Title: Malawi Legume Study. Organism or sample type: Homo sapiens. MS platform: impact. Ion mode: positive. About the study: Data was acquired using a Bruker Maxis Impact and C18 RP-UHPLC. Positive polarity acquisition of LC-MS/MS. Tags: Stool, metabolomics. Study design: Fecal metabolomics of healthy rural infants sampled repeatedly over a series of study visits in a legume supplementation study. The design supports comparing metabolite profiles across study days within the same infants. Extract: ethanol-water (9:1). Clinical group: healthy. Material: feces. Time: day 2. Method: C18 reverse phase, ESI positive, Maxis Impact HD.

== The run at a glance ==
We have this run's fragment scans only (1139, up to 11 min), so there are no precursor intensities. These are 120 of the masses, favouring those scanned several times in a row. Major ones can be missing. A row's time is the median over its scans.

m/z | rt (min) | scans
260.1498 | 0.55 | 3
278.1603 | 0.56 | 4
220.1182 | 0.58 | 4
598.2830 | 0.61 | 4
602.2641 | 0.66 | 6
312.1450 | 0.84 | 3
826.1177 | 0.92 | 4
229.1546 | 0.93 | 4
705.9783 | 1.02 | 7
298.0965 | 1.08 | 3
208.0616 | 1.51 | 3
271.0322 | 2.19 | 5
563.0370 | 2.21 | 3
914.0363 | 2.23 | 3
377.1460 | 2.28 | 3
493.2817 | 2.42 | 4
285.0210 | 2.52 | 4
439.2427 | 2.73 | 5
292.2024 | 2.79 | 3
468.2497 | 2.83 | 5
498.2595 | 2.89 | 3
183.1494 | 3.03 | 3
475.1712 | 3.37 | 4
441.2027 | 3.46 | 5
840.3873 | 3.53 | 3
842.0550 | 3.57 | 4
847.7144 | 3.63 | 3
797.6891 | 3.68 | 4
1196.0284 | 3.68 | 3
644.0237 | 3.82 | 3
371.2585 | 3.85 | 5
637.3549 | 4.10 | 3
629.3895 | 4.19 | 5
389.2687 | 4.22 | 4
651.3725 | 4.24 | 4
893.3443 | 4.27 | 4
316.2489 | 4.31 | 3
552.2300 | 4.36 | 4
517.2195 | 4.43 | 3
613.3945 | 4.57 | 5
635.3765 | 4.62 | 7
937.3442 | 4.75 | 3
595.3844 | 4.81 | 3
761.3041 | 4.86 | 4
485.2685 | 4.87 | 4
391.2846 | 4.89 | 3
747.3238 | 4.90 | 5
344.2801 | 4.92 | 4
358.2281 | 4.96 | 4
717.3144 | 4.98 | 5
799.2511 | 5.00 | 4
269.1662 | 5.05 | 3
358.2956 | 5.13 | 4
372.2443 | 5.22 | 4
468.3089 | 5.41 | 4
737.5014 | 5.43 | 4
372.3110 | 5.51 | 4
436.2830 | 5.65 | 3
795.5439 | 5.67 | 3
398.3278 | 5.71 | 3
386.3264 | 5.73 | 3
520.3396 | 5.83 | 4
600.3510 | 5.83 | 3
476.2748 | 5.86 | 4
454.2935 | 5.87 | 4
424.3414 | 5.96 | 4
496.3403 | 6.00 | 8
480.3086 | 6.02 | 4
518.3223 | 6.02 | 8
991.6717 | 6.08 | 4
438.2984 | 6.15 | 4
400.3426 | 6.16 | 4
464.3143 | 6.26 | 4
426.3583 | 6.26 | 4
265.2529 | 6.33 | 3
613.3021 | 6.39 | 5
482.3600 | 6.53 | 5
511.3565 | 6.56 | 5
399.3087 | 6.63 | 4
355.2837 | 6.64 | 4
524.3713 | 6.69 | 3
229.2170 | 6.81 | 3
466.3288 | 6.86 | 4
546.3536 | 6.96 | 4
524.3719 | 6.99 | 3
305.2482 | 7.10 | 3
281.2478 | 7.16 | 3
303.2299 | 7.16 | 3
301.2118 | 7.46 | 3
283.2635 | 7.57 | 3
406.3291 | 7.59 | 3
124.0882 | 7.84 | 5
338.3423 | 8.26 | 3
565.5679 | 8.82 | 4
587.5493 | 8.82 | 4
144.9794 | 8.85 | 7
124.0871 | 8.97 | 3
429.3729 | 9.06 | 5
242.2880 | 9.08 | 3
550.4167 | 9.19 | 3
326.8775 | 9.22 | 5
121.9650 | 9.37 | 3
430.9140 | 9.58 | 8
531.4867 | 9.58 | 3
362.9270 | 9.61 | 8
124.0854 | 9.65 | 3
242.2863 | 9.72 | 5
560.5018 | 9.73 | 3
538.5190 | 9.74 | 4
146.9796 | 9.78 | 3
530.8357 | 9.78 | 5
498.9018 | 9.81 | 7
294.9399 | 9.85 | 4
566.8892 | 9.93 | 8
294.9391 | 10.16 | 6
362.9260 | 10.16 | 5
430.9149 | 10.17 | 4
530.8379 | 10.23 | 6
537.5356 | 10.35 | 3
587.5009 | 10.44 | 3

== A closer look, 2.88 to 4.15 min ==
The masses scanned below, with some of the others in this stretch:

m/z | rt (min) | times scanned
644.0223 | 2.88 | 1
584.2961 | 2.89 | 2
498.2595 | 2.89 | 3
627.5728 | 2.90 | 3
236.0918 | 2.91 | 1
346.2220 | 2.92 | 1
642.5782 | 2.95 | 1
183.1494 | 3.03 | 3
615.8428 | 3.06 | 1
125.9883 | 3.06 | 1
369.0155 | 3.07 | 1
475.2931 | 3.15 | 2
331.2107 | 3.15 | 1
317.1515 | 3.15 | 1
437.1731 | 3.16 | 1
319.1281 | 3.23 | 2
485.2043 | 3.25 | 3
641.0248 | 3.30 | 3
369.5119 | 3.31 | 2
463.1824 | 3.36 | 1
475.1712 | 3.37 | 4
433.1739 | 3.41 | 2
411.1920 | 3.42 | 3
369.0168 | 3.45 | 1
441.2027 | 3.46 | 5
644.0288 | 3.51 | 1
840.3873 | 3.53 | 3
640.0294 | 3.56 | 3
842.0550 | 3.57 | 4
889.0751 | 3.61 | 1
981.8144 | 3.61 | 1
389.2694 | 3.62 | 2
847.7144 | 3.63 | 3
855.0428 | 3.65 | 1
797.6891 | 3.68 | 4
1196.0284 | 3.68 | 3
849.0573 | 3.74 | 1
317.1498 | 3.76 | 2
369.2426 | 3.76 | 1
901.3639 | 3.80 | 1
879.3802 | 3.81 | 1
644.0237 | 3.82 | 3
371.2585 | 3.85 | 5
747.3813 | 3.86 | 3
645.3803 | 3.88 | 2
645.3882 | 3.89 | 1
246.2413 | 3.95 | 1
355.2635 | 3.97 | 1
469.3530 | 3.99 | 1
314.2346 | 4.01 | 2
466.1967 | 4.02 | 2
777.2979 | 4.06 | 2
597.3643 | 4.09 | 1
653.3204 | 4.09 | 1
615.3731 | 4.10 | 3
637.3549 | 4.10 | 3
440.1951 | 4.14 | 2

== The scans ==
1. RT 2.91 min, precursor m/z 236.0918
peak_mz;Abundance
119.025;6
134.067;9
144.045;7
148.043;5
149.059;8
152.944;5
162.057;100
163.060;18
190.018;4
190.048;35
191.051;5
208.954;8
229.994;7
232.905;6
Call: Composition C12H14NO4+; not identified further. A better scan would help confirm this. Some main peaks are unassigned, so the spectrum may be mixed.

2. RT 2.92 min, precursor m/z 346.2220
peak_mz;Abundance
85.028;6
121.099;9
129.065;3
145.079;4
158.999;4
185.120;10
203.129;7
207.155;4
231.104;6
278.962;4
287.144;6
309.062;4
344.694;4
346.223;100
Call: A weak lead: CAR 10:1;O2, C17H31NO6, [M+H]+.

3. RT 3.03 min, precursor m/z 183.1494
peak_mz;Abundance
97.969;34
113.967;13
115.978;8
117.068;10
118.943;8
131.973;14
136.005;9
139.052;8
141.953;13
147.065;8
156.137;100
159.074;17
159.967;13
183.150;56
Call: Composition C10H19N2O+; not identified further. A better scan would help confirm this.

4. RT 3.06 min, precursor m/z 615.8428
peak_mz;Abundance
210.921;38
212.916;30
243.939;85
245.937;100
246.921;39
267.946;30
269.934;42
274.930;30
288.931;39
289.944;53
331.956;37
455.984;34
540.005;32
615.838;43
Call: Reads as inorganic or metal-containing ion. A better scan would help confirm this. Confidence 0.76.

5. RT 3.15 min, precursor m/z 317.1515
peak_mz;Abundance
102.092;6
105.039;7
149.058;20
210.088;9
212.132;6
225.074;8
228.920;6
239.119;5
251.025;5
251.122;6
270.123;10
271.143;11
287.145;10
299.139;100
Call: Likely formula C17H20N2O4 ([M+H]+, ion C17H21N2O4+). A better scan would help confirm this. Confidence 0.74.
Peak assignments:
  299.139: C17H19N2O3+ loss of H2O
  271.143: C16H19N2O2+ loss of CH2O2
  239.119: C15H15N2O+ loss of C2H6O3
  102.092: C5H12NO+

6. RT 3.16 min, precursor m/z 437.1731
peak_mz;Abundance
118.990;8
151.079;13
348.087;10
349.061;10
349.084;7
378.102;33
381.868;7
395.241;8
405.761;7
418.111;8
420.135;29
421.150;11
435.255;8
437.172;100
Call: Best ion formula, uncertain: C24H25N2O6+. A better scan would help confirm this.

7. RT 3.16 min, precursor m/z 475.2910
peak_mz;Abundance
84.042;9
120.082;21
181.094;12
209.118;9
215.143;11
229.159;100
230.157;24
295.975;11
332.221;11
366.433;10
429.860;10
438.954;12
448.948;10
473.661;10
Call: Best ion formula, uncertain: C25H39N4O5+. A better scan would help confirm this. Confidence 0.79.
Peak assignments:
  229.159: C16H21O+
  215.143: C15H19O+
  209.118: C12H17O3+
  120.082: C8H10N+

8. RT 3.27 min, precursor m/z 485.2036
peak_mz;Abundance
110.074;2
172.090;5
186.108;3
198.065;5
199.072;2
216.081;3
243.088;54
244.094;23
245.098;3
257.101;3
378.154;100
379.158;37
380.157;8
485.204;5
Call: Tentative formulas, best first: C24H29N4O7+ 0.09.

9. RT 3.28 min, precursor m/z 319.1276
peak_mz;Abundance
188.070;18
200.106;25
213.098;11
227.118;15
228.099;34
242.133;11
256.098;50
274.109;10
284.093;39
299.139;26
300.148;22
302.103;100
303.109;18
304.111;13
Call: Best ion formula, uncertain: C16H19N2O5+. A better scan would help confirm this. Confidence 0.77.
Peak assignments:
  302.103: C16H16NO5+ loss of NH3
  284.093: C16H14NO4+ loss of H2O + NH3
  274.109: C15H16NO4+ loss of CH3NO
  256.098: C15H14NO3+ loss of CH5NO2
  227.118: C14H15N2O+ loss of C2H4O4
  200.106: C13H14NO+ loss of C3H5NO4
  188.070: C11H10NO2+ loss of C5H9NO3

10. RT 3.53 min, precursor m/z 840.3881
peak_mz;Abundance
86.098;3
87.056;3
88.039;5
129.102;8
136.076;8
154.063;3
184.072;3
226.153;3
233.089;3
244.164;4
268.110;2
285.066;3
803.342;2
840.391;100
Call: By mass alone: 88.039 C3H6NO2+, 87.056 C3H7N2O+.

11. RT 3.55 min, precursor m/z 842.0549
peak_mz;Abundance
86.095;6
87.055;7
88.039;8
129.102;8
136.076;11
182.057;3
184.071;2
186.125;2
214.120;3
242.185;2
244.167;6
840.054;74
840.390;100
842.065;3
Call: By mass alone: 88.039 C3H6NO2+, 87.055 C3H7N2O+.

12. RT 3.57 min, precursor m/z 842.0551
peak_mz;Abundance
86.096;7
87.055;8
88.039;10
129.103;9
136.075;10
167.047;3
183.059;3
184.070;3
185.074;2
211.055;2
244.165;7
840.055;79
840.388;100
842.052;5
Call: By mass alone: 88.039 C3H6NO2+, 87.055 C3H7N2O+, 86.096 C5H12N+.

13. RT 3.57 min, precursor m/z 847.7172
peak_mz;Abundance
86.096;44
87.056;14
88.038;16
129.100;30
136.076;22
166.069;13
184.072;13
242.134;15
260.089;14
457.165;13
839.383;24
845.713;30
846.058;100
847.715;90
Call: By mass alone: 87.056 C3H7N2O+, 86.096 C5H12N+.

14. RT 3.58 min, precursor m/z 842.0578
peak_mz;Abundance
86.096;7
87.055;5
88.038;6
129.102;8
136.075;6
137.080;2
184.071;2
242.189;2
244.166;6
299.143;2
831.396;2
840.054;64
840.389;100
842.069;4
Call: By mass alone: 88.038 C3H6NO2+, 86.096 C5H12N+.

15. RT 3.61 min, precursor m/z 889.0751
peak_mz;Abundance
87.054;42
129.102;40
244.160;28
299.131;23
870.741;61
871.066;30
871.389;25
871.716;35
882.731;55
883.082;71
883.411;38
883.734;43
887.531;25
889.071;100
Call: Losses from the precursor: H2O to 871.066. By mass alone: 87.054 C3H7N2O+.

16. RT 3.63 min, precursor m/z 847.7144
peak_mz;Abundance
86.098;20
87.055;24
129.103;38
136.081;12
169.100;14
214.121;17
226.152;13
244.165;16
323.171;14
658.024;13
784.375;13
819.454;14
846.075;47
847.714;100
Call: By mass alone: 129.103 C6H13N2O+, 87.055 C3H7N2O+.

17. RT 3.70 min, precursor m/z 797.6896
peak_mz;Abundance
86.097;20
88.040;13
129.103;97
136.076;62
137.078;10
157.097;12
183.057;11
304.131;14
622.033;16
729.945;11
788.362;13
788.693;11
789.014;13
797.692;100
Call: By mass alone: 136.076 C8H10NO+, 88.040 C3H6NO2+, 86.097 C5H12N+. Possible markers: 136.076 (tyrosine immonium), 86.097 (leucine or isoleucine immonium).

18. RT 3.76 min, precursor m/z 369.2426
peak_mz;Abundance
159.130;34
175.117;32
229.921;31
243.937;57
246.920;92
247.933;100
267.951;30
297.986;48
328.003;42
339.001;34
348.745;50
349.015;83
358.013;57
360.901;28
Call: Best ion formula, uncertain: C24H33O3+. This ion alone may not settle the call. Some main peaks are unassigned, so the spectrum may be mixed.

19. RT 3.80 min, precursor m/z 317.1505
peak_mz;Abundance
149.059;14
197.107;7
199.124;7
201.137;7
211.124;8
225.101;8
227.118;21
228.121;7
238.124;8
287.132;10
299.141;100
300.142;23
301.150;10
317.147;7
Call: Best ion formula, uncertain: C17H21N2O4+. Confidence 0.51.
Peak assignments:
  317.147: C17H21N2O4+ precursor
  299.141: C17H19N2O3+ loss of H2O
  238.124: C16H16NO+ loss of CH5NO3
  227.118: C14H15N2O+ loss of C3H6O3
  225.101: C14H13N2O+ loss of C3H8O3
  211.124: C14H15N2+ loss of C3H6O4
  199.124: C13H15N2+ loss of C4H6O4
  197.107: C13H13N2+ loss of C4H8O4
  149.059: C9H9O2+ loss of C8H12N2O2

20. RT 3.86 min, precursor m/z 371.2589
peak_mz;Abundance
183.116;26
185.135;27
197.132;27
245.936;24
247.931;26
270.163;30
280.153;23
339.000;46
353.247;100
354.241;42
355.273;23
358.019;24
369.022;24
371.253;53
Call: Losses from the precursor: H2O to 353.247.

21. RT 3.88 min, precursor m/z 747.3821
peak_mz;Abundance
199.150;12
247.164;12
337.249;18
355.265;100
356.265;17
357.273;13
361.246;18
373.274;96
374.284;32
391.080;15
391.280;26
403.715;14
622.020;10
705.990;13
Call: Best ion formula, uncertain: C36H59O16+. Confidence 0.80. Likely class: Steroids and steroid derivatives.
Peak assignments:
  391.080: C22H15O7+
  373.274: C24H37O3+
  355.265: C24H35O2+
  199.150: C15H19+

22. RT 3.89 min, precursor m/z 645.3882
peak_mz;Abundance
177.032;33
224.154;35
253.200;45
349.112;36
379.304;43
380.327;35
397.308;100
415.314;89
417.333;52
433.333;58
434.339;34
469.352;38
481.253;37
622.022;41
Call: No annotation.

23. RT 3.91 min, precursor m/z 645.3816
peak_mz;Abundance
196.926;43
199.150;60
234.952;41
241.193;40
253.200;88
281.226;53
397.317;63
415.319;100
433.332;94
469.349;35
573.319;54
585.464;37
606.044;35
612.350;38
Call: Losses from the precursor: C6H8O6 to 469.349.

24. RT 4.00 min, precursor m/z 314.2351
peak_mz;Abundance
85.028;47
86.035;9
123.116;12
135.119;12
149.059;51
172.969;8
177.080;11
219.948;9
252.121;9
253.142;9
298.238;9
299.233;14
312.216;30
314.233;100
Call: Composition C17H32NO4+; not identified further. A better scan would help confirm this.

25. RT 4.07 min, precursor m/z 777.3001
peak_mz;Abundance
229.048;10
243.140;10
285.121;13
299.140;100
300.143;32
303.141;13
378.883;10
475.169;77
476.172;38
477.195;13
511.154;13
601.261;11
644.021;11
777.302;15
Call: Likely formula C39H44N4O13 ([M+H]+, ion C39H45N4O13+). A better scan would help confirm this. Confidence 0.72.
Peak assignments:
  777.302: C39H45N4O13+ precursor
  303.141: C9H23N2O9+
  299.140: C17H19N2O3+
  243.140: C16H19O2+

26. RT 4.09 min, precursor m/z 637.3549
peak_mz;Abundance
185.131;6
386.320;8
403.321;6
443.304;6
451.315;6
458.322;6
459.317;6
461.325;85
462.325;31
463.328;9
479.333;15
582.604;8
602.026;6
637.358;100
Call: Best ion formula, uncertain: C32H54NaO11+. Confidence 0.58.
Peak assignments:
  637.358: C32H54NaO11+ precursor
  461.325: C26H46NaO5+ loss of C6H8O6
  451.315: C28H44NaO3+ loss of C4H10O8
  443.304: C24H43O7+ loss of C8H11NaO4

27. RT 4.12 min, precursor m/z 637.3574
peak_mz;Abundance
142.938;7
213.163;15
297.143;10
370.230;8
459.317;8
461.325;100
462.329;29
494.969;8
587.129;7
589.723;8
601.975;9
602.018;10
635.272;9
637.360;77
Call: Best ion formula, uncertain: C32H54NaO11+. A better scan would help confirm this. Confidence 0.76.

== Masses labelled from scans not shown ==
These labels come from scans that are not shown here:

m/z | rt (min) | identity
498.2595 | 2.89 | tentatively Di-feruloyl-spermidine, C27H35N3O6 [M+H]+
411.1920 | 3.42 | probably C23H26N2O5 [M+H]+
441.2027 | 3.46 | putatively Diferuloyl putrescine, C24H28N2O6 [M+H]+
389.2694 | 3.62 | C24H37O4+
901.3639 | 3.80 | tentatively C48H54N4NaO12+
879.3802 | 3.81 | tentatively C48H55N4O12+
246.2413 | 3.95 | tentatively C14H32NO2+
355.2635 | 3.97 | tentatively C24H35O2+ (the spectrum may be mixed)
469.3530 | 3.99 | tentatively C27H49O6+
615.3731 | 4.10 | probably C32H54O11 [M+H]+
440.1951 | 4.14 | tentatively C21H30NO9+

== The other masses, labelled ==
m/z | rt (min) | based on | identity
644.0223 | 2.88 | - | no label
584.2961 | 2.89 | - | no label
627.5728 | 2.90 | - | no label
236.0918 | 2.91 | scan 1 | probably C12H14NO4+ (the spectrum may be mixed)
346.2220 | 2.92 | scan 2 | tentatively CAR 10:1;O2, C17H31NO6 [M+H]+
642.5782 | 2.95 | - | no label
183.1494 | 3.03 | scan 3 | probably C10H19N2O+
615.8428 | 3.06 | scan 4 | probably an inorganic or metal-containing ion
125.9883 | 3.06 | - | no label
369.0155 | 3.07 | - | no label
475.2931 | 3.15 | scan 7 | tentatively C25H39N4O5+
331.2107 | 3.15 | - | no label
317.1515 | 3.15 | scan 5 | probably C17H20N2O4 [M+H]+
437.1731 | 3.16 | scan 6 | tentatively C24H25N2O6+
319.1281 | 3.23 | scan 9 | tentatively C16H19N2O5+
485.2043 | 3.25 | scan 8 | no label
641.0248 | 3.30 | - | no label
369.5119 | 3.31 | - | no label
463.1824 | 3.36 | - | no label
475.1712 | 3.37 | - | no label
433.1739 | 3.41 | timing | probably [M+Na]+ of the molecule that gives 411.1920 (C23H26N2O5)
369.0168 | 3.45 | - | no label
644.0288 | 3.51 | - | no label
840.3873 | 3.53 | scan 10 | no label
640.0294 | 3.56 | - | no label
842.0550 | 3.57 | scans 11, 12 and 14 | no label
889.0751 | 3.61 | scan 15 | no label
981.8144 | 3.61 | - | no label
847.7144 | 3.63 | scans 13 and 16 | no label
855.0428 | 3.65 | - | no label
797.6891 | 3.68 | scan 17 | no label
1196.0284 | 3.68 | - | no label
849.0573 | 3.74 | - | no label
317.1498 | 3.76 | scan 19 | tentatively C17H21N2O4+
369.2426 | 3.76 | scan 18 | tentatively C24H33O3+ (the spectrum may be mixed)
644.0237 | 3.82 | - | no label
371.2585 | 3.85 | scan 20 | no label
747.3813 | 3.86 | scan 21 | tentatively C36H59O16+
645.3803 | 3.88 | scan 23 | no label
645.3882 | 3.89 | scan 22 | no label
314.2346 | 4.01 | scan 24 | probably C17H32NO4+
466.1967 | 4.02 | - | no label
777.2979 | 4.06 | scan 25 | probably C39H44N4O13 [M+H]+
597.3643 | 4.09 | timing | probably [M+H-H2O]+ of the molecule that gives 615.3731 (C32H54O11)
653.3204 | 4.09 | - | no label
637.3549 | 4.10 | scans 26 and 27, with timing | probably [M+Na]+ of the molecule that gives 615.3731 (C32H54O11)

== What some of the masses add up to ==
- At 3.42 min, 2 masses probably come from one molecule, C23H26N2O5: 411.1920 [M+H]+ and 433.1739 [M+Na]+.
- At 4.10 min, 3 masses probably come from one molecule, C32H54O11: 615.3731 [M+H]+, 637.3549 [M+Na]+ and 597.3643 [M+H-H2O]+.